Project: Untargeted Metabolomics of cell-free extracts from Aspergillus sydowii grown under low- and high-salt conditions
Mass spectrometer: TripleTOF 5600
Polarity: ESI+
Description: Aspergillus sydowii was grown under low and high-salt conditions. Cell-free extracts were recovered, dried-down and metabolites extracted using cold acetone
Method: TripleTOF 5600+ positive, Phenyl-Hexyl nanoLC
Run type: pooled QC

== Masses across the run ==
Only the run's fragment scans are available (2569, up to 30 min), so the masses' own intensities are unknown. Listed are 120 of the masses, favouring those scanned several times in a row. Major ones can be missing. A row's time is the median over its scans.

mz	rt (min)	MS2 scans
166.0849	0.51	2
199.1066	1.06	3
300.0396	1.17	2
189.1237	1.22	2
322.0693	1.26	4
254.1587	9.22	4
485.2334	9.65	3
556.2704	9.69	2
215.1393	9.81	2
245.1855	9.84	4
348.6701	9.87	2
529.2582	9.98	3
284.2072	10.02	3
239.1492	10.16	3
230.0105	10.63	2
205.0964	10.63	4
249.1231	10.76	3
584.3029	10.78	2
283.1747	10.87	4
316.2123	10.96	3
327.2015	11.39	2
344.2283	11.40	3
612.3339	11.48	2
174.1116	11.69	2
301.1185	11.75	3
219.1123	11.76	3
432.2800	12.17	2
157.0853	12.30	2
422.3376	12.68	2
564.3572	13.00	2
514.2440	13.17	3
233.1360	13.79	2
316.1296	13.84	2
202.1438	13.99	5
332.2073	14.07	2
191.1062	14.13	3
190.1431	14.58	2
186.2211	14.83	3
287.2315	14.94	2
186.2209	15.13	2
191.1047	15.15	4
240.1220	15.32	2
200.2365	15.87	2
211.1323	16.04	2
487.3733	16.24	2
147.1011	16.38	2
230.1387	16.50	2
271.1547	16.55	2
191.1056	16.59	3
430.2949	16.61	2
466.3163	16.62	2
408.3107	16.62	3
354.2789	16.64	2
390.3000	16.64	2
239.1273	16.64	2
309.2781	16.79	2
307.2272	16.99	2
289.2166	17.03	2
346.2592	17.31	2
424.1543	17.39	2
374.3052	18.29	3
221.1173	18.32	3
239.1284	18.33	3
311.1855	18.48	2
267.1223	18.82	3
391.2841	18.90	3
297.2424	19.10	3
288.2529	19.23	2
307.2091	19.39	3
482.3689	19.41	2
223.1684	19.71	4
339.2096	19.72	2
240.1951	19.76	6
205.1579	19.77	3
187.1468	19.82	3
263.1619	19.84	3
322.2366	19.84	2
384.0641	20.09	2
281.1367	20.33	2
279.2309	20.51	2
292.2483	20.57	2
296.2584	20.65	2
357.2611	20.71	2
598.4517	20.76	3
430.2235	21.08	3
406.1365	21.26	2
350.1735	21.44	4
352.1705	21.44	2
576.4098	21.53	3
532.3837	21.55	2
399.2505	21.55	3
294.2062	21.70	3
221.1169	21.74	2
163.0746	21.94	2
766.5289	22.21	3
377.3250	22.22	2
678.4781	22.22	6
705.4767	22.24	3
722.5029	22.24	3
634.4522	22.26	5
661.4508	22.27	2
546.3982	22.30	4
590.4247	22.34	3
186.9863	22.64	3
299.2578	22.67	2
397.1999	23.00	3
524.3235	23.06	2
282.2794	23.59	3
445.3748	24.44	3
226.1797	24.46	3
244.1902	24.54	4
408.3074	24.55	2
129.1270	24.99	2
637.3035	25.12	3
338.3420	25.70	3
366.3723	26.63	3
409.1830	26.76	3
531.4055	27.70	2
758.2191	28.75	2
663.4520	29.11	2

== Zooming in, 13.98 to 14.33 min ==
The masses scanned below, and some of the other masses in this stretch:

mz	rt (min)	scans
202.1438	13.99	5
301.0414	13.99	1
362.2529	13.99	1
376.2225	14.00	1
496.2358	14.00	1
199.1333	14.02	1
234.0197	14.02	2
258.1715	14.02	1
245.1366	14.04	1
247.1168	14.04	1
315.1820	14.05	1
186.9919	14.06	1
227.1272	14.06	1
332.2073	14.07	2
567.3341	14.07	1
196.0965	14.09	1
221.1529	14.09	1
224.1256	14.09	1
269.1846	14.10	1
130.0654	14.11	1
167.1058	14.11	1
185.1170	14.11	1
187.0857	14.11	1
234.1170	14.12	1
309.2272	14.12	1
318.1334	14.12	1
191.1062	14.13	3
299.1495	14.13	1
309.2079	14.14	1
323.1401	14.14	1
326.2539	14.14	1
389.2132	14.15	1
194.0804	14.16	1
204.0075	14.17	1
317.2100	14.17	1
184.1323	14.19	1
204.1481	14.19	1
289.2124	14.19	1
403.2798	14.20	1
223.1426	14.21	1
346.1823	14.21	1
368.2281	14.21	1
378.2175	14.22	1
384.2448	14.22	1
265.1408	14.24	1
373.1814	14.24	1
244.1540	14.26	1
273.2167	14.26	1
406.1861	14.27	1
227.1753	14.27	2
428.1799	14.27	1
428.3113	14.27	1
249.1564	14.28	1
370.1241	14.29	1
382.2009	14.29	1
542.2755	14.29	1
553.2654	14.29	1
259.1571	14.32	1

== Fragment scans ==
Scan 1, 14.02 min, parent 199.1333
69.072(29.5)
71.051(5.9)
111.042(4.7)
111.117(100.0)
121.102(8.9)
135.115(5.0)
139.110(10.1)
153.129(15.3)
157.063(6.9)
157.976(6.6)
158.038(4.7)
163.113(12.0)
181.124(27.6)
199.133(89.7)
Losses from the precursor: H2O to 181.124, 2 H2O to 163.113, CH2O2 to 153.129. Ranked ion formulas (unconfirmed): C11H19O3+, score 0.91. If C11H19O3+: assigned product ions: 181.124 C11H17O2+, 163.113 C11H15O+, 153.129 C10H17O+, 121.102 C9H13+, 111.117 C8H15+, 71.051 C4H7O+. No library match.

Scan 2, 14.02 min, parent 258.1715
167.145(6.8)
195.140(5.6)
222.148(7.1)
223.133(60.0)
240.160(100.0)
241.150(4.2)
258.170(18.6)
Tentative composition C13H24NO4+. Estimated probability 0.78.
Assigned peaks: 195.140: C12H19O2+ loss of CH5NO2; 222.148: C13H20NO2+ loss of 2 H2O; 223.133: C13H19O3+ loss of H2O + NH3; 240.160: C13H22NO3+ loss of H2O; 258.170: C13H24NO4+ precursor

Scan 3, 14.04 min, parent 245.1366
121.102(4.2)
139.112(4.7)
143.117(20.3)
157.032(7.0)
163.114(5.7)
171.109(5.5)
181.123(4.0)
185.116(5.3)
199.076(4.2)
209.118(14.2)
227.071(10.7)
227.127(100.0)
Losses from the precursor: H2O to 227.127, 2 H2O to 209.118. Ranked ion formulas (unconfirmed): C12H21O5+, score 0.91. The first would be C12H20O5 as [M+H]+. If C12H21O5+: assigned ions: 227.127 C12H19O4+, 209.118 C12H17O3+, 185.116 C10H17O3+, 181.123 C11H17O2+, 139.112 C9H15O+, 121.102 C9H13+. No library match.

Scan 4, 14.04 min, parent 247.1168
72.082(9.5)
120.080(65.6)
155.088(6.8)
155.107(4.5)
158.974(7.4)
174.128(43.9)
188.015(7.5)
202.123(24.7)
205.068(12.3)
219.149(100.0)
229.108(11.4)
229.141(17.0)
Losses from the precursor: H2O to 229.108. By mass alone: 72.082 C4H10N+. No confident formula. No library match.

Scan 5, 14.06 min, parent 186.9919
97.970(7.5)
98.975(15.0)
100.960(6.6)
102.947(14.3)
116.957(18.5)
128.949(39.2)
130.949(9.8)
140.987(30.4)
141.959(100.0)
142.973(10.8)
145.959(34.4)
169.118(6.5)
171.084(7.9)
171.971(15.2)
Reads as inorganic or metal-containing ion. Estimated probability 0.80.

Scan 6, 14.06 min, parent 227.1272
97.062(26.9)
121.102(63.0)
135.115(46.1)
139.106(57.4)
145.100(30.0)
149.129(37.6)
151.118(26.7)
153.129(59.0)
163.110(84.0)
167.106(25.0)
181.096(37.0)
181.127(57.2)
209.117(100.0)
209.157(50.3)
Losses from the precursor: H2O to 209.117, C2H4O2 to 167.106, C2H2O3 to 153.129. By mass alone: 121.102 C9H13+. No confident formula. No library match.

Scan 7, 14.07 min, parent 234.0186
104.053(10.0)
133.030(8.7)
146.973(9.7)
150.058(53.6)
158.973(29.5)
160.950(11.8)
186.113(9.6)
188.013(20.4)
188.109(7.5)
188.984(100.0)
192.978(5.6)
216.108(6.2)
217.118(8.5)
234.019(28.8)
Likely calcium adduct ion: CaC8H11O4Na+. Estimated probability 0.65.

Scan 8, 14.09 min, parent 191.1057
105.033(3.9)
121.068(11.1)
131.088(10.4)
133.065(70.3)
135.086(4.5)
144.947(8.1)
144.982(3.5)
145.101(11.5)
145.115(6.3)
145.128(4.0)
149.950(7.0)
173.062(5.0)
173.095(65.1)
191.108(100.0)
Ion formula C12H15O2+; adduct and structure open. This scan alone may not settle the call. Estimated probability 0.98.
Assigned peaks: 105.033: C7H5O+ loss of C5H10O; 133.065: C9H9O+ loss of C3H6O; 145.101: C11H13+ loss of CH2O2; 173.095: C12H13O+ loss of H2O; 191.108: C12H15O2+ precursor

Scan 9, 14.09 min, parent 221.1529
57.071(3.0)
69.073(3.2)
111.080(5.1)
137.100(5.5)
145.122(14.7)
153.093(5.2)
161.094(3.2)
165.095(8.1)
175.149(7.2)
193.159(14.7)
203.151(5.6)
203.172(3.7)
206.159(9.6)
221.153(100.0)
Ion formula C14H21O2+; adduct and structure open. This scan alone may not settle the call.

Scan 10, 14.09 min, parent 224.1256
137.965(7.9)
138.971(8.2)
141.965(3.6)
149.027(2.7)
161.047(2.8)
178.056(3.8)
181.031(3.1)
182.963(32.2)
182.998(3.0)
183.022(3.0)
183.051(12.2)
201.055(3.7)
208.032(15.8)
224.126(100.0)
Ion formula C10H19NNaO3+; adduct and structure open. Another ion of the same compound would help confirm this.

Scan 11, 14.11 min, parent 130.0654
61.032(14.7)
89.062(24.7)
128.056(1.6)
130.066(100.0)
Tentative composition C9H8N+.

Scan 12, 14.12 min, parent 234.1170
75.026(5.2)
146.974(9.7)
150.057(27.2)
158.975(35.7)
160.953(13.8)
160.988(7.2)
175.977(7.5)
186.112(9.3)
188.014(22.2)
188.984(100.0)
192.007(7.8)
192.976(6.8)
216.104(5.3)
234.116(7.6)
Likely calcium adduct ion: CaC10H21NONa+. Estimated probability 0.70.

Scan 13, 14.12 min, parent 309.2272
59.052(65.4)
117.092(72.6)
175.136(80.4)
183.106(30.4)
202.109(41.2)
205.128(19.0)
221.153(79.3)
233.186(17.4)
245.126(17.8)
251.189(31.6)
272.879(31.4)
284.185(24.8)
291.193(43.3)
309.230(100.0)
Tentative composition C15H33O6+. This scan alone may not settle the call.

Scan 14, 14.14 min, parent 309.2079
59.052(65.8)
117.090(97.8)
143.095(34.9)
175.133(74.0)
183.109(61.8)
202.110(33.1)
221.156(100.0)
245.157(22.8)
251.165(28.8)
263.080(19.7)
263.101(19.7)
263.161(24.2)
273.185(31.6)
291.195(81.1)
Ranked ion formulas (unconfirmed): C18H29O4+, score 0.51. If C18H29O4+: fragments: 291.195 C18H27O3+, 273.185 C18H25O2+, 251.165 C15H23O3+, 221.156 C14H21O2+, 175.133 C9H19O3+, 117.090 C6H13O2+. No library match.

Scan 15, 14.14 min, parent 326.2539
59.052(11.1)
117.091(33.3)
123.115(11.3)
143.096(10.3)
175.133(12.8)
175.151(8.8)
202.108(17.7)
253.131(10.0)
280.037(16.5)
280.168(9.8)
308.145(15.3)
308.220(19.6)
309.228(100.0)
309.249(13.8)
Tentative composition C15H36NO6+. Another ion of the same compound would help confirm this. Estimated probability 0.54.
Assigned peaks: 117.091: C6H13O2+; 175.133: C9H19O3+; 309.228: C15H33O6+ loss of NH3

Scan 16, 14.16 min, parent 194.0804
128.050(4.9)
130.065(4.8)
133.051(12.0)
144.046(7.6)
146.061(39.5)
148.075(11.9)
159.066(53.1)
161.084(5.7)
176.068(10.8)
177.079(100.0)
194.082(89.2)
Likely formula C10H11NO3 ([M+H]+, ion C10H12NO3+). Estimated probability 0.71.
Assigned peaks: 128.050: C9H6N+; 130.065: C9H8N+ loss of CH2O2 + H2O; 144.046: C9H6NO+; 146.061: C9H8NO+ loss of CH4O2; 148.075: C9H10NO+ loss of CH2O2; 194.082: C10H12NO3+ precursor

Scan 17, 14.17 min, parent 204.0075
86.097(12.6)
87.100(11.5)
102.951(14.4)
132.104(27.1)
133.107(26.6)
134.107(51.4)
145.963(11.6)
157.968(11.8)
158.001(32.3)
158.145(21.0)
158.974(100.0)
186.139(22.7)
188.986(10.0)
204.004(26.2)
Reads as inorganic or metal-containing ion. This scan alone may not settle the call. Estimated probability 0.78.

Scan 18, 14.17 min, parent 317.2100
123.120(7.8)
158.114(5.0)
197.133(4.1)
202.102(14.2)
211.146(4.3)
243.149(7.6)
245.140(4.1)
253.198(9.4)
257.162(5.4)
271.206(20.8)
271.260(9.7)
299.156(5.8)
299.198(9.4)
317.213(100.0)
Ion formula C20H29O3+; adduct and structure open.

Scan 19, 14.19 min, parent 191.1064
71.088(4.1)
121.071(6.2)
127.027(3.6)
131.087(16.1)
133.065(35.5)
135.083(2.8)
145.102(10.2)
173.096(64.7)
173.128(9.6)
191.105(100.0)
Likely formula C12H14O2 ([M+H]+, ion C12H15O2+). Estimated probability 0.93.
Candidates for C12H14O2 [M+H]+, with the chance of each: 1-phenylhexane-1,5-dione, CC(=O)CCCC(=O)c1ccccc1: 0.13; other: 0.87
Assigned peaks: 131.087: C10H11+ loss of C2H4O2; 133.065: C9H9O+ loss of C3H6O; 145.102: C11H13+ loss of CH2O2; 173.096: C12H13O+ loss of H2O; 191.105: C12H15O2+ precursor

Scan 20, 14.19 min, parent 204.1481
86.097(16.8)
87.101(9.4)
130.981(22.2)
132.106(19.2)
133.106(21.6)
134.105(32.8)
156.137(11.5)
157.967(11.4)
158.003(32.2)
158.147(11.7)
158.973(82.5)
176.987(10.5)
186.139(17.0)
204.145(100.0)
Losses from the precursor: H2O to 186.139. By mass alone: 86.097 C5H12N+. Often a marker: 86.097 (leucine or isoleucine immonium); isomers are possible. No confident formula. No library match.

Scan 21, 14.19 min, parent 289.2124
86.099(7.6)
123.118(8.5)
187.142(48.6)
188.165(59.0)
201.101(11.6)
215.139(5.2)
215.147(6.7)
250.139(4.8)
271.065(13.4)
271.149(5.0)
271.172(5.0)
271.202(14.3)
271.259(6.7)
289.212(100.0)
Losses from the precursor: H2O to 271.202. By mass alone: 123.118 C9H15+. No confident formula. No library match.

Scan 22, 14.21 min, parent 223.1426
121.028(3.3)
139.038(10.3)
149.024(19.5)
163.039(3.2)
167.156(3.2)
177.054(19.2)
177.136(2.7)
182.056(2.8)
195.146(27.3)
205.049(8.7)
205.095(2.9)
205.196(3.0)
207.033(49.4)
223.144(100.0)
Tentative composition C12H19N2O2+. This scan alone may not settle the call.

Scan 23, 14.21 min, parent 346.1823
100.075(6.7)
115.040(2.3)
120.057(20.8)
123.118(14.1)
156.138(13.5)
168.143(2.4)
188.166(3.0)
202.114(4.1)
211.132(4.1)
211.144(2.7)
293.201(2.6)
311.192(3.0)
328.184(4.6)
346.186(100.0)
By mass alone: 123.118 C9H15+. No confident formula. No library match.

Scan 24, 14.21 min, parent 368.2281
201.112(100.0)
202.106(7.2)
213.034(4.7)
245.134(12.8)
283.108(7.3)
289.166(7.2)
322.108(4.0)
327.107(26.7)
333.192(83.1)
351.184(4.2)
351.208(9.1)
Losses from the precursor: H2O + NH3 to 333.192. Ranked ion formulas (unconfirmed): C16H34NO8+, score 0.50. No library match.

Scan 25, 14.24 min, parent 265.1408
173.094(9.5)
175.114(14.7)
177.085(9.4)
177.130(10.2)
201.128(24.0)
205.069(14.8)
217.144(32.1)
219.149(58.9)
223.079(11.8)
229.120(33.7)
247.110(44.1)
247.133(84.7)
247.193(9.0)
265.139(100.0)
Losses from the precursor: H2O to 247.133, 2 H2O to 229.120, CH2O2 + H2O to 201.128. No confident formula. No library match.

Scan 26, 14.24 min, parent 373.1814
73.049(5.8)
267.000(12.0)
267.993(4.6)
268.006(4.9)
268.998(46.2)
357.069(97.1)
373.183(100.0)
Ion formula C16H30NaO8+; adduct and structure open. Another ion of the same compound would help confirm this. Some main peaks are unassigned, so the spectrum may be mixed.

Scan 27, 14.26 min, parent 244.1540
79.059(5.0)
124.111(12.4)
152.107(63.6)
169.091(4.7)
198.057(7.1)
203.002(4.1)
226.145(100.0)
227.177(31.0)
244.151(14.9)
Tentative composition C12H22NO4+. Estimated probability 0.82.
Assigned peaks: 124.111: C8H14N+; 152.107: C9H14NO+ loss of C3H8O3; 226.145: C12H20NO3+ loss of H2O

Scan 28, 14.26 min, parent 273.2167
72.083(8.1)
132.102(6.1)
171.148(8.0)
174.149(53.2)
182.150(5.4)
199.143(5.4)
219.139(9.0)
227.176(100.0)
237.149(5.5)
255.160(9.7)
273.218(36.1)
Likely formula C14H28N2O3 ([M+H]+, ion C14H29N2O3+). Estimated probability 0.76. Class: Carboxylic acids and derivatives.
Candidates for C14H28N2O3 [M+H]+, with the chance of each: CCCCOC(=O)C(NC(=O)C(N)C(C)C)C(C)C (in silico): 0.10; other: 0.90
Assigned peaks: 132.102: C6H14NO2+; 171.148: C9H19N2O+; 174.149: C9H20NO2+ loss of C5H9NO; 199.143: C10H19N2O2+ loss of C4H10O; 227.176: C12H23N2O2+ loss of C2H6O; 273.218: C14H29N2O3+ precursor

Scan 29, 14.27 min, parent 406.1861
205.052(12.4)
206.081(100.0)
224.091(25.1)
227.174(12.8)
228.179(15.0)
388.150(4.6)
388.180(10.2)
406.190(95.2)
No confident formula. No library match.

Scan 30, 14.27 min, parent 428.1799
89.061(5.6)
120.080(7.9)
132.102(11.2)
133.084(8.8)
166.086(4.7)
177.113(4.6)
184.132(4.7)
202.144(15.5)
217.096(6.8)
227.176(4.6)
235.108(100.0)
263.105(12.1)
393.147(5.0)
[M+H]+ of C22H25N3O6; probably Asp-Phe-Phe, NC(CC(=O)O)C(=O)NC(Cc1ccccc1)C(=O)NC(Cc1ccccc1)C(=O)O or a near isomer. Estimated probability 0.73. Class: Polypeptides.
Assigned peaks: 120.080: C8H10N+; 132.102: C6H14NO2+; 166.086: C9H12NO2+; 184.132: C10H18NO2+; 202.144: C10H20NO3+; 217.096: C12H13N2O2+; 235.108: C12H15N2O3+; 393.147: C22H21N2O5+ loss of H2O + NH3

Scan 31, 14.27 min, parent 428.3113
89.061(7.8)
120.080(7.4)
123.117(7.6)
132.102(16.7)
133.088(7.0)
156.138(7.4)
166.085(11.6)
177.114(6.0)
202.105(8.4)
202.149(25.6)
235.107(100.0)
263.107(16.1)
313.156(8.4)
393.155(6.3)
By mass alone: 123.117 C9H15+, 89.061 C4H9O2+. No confident formula. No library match.

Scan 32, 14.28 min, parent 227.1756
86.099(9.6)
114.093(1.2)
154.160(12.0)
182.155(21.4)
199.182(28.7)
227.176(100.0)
Ion formula C12H23N2O2+; adduct and structure open. Estimated probability 1.00. Class: Carboxylic acids and derivatives. Possibly formed in the source.
Assigned peaks: 114.093: C6H12NO+; 154.160: C10H20N+ loss of C2H3NO2; 182.155: C11H20NO+ loss of CH3NO; 199.182: C11H23N2O+ loss of CO; 227.176: C12H23N2O2+ precursor

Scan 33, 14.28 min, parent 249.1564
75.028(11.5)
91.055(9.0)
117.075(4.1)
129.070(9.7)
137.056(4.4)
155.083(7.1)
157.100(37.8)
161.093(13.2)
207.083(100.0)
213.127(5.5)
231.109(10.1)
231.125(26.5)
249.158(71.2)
Ion formula C12H22N2NaO2+; adduct and structure open. Another ion of the same compound would help confirm this.

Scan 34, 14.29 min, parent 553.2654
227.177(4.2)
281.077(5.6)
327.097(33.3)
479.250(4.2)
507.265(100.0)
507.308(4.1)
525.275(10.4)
Losses from the precursor: CO to 525.275, CH2O2 to 507.265. No confident formula. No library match.

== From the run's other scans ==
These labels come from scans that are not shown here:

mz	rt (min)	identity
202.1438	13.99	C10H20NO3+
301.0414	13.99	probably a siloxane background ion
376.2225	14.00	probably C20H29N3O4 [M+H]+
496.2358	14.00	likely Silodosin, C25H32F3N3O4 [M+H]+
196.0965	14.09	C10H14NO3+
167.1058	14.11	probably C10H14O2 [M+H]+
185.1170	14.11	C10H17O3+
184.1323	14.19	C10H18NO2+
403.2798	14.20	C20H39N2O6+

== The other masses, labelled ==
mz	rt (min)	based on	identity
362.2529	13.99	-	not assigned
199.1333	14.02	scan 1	not assigned
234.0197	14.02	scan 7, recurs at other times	probably a calcium adduct ion (perhaps background, or a peak's tail)
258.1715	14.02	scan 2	tentatively C13H24NO4+
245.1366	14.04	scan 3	not assigned
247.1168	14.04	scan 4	not assigned
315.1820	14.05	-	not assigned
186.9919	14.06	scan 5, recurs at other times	probably an inorganic or metal-containing ion (perhaps background, or a peak's tail)
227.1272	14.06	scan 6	not assigned
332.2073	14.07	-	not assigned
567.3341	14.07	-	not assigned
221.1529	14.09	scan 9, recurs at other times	probably C14H21O2+ (perhaps background, or a peak's tail)
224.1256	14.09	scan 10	probably C10H19NNaO3+
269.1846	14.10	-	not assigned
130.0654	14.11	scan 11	tentatively C9H8N+
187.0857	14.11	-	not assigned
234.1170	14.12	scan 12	probably a calcium adduct ion
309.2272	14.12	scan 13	tentatively C15H33O6+
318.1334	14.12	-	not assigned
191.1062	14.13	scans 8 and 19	probably C12H14O2 [M+H]+
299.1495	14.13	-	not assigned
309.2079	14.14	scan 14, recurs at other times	not assigned (perhaps background, or a peak's tail)
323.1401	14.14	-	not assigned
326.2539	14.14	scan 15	tentatively C15H36NO6+
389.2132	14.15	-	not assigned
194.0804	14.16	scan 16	probably C10H11NO3 [M+H]+
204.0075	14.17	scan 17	probably an inorganic or metal-containing ion
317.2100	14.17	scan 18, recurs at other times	probably C20H29O3+ (perhaps background, or a peak's tail)
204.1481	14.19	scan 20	not assigned
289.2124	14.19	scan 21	not assigned
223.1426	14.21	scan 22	tentatively C12H19N2O2+
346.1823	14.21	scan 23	not assigned
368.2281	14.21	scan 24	not assigned
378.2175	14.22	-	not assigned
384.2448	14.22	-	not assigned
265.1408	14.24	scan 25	not assigned
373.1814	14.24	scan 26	probably C16H30NaO8+ (the spectrum may be mixed)
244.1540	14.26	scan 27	tentatively C12H22NO4+
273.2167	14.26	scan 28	probably C14H28N2O3 [M+H]+
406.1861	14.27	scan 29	not assigned
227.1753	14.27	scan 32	C12H23N2O2+
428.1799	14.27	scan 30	likely Asp-Phe-Phe or an isomer, C22H25N3O6 [M+H]+
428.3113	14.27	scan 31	not assigned
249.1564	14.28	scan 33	probably C12H22N2NaO2+
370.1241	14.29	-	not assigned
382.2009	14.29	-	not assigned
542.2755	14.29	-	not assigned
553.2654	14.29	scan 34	not assigned
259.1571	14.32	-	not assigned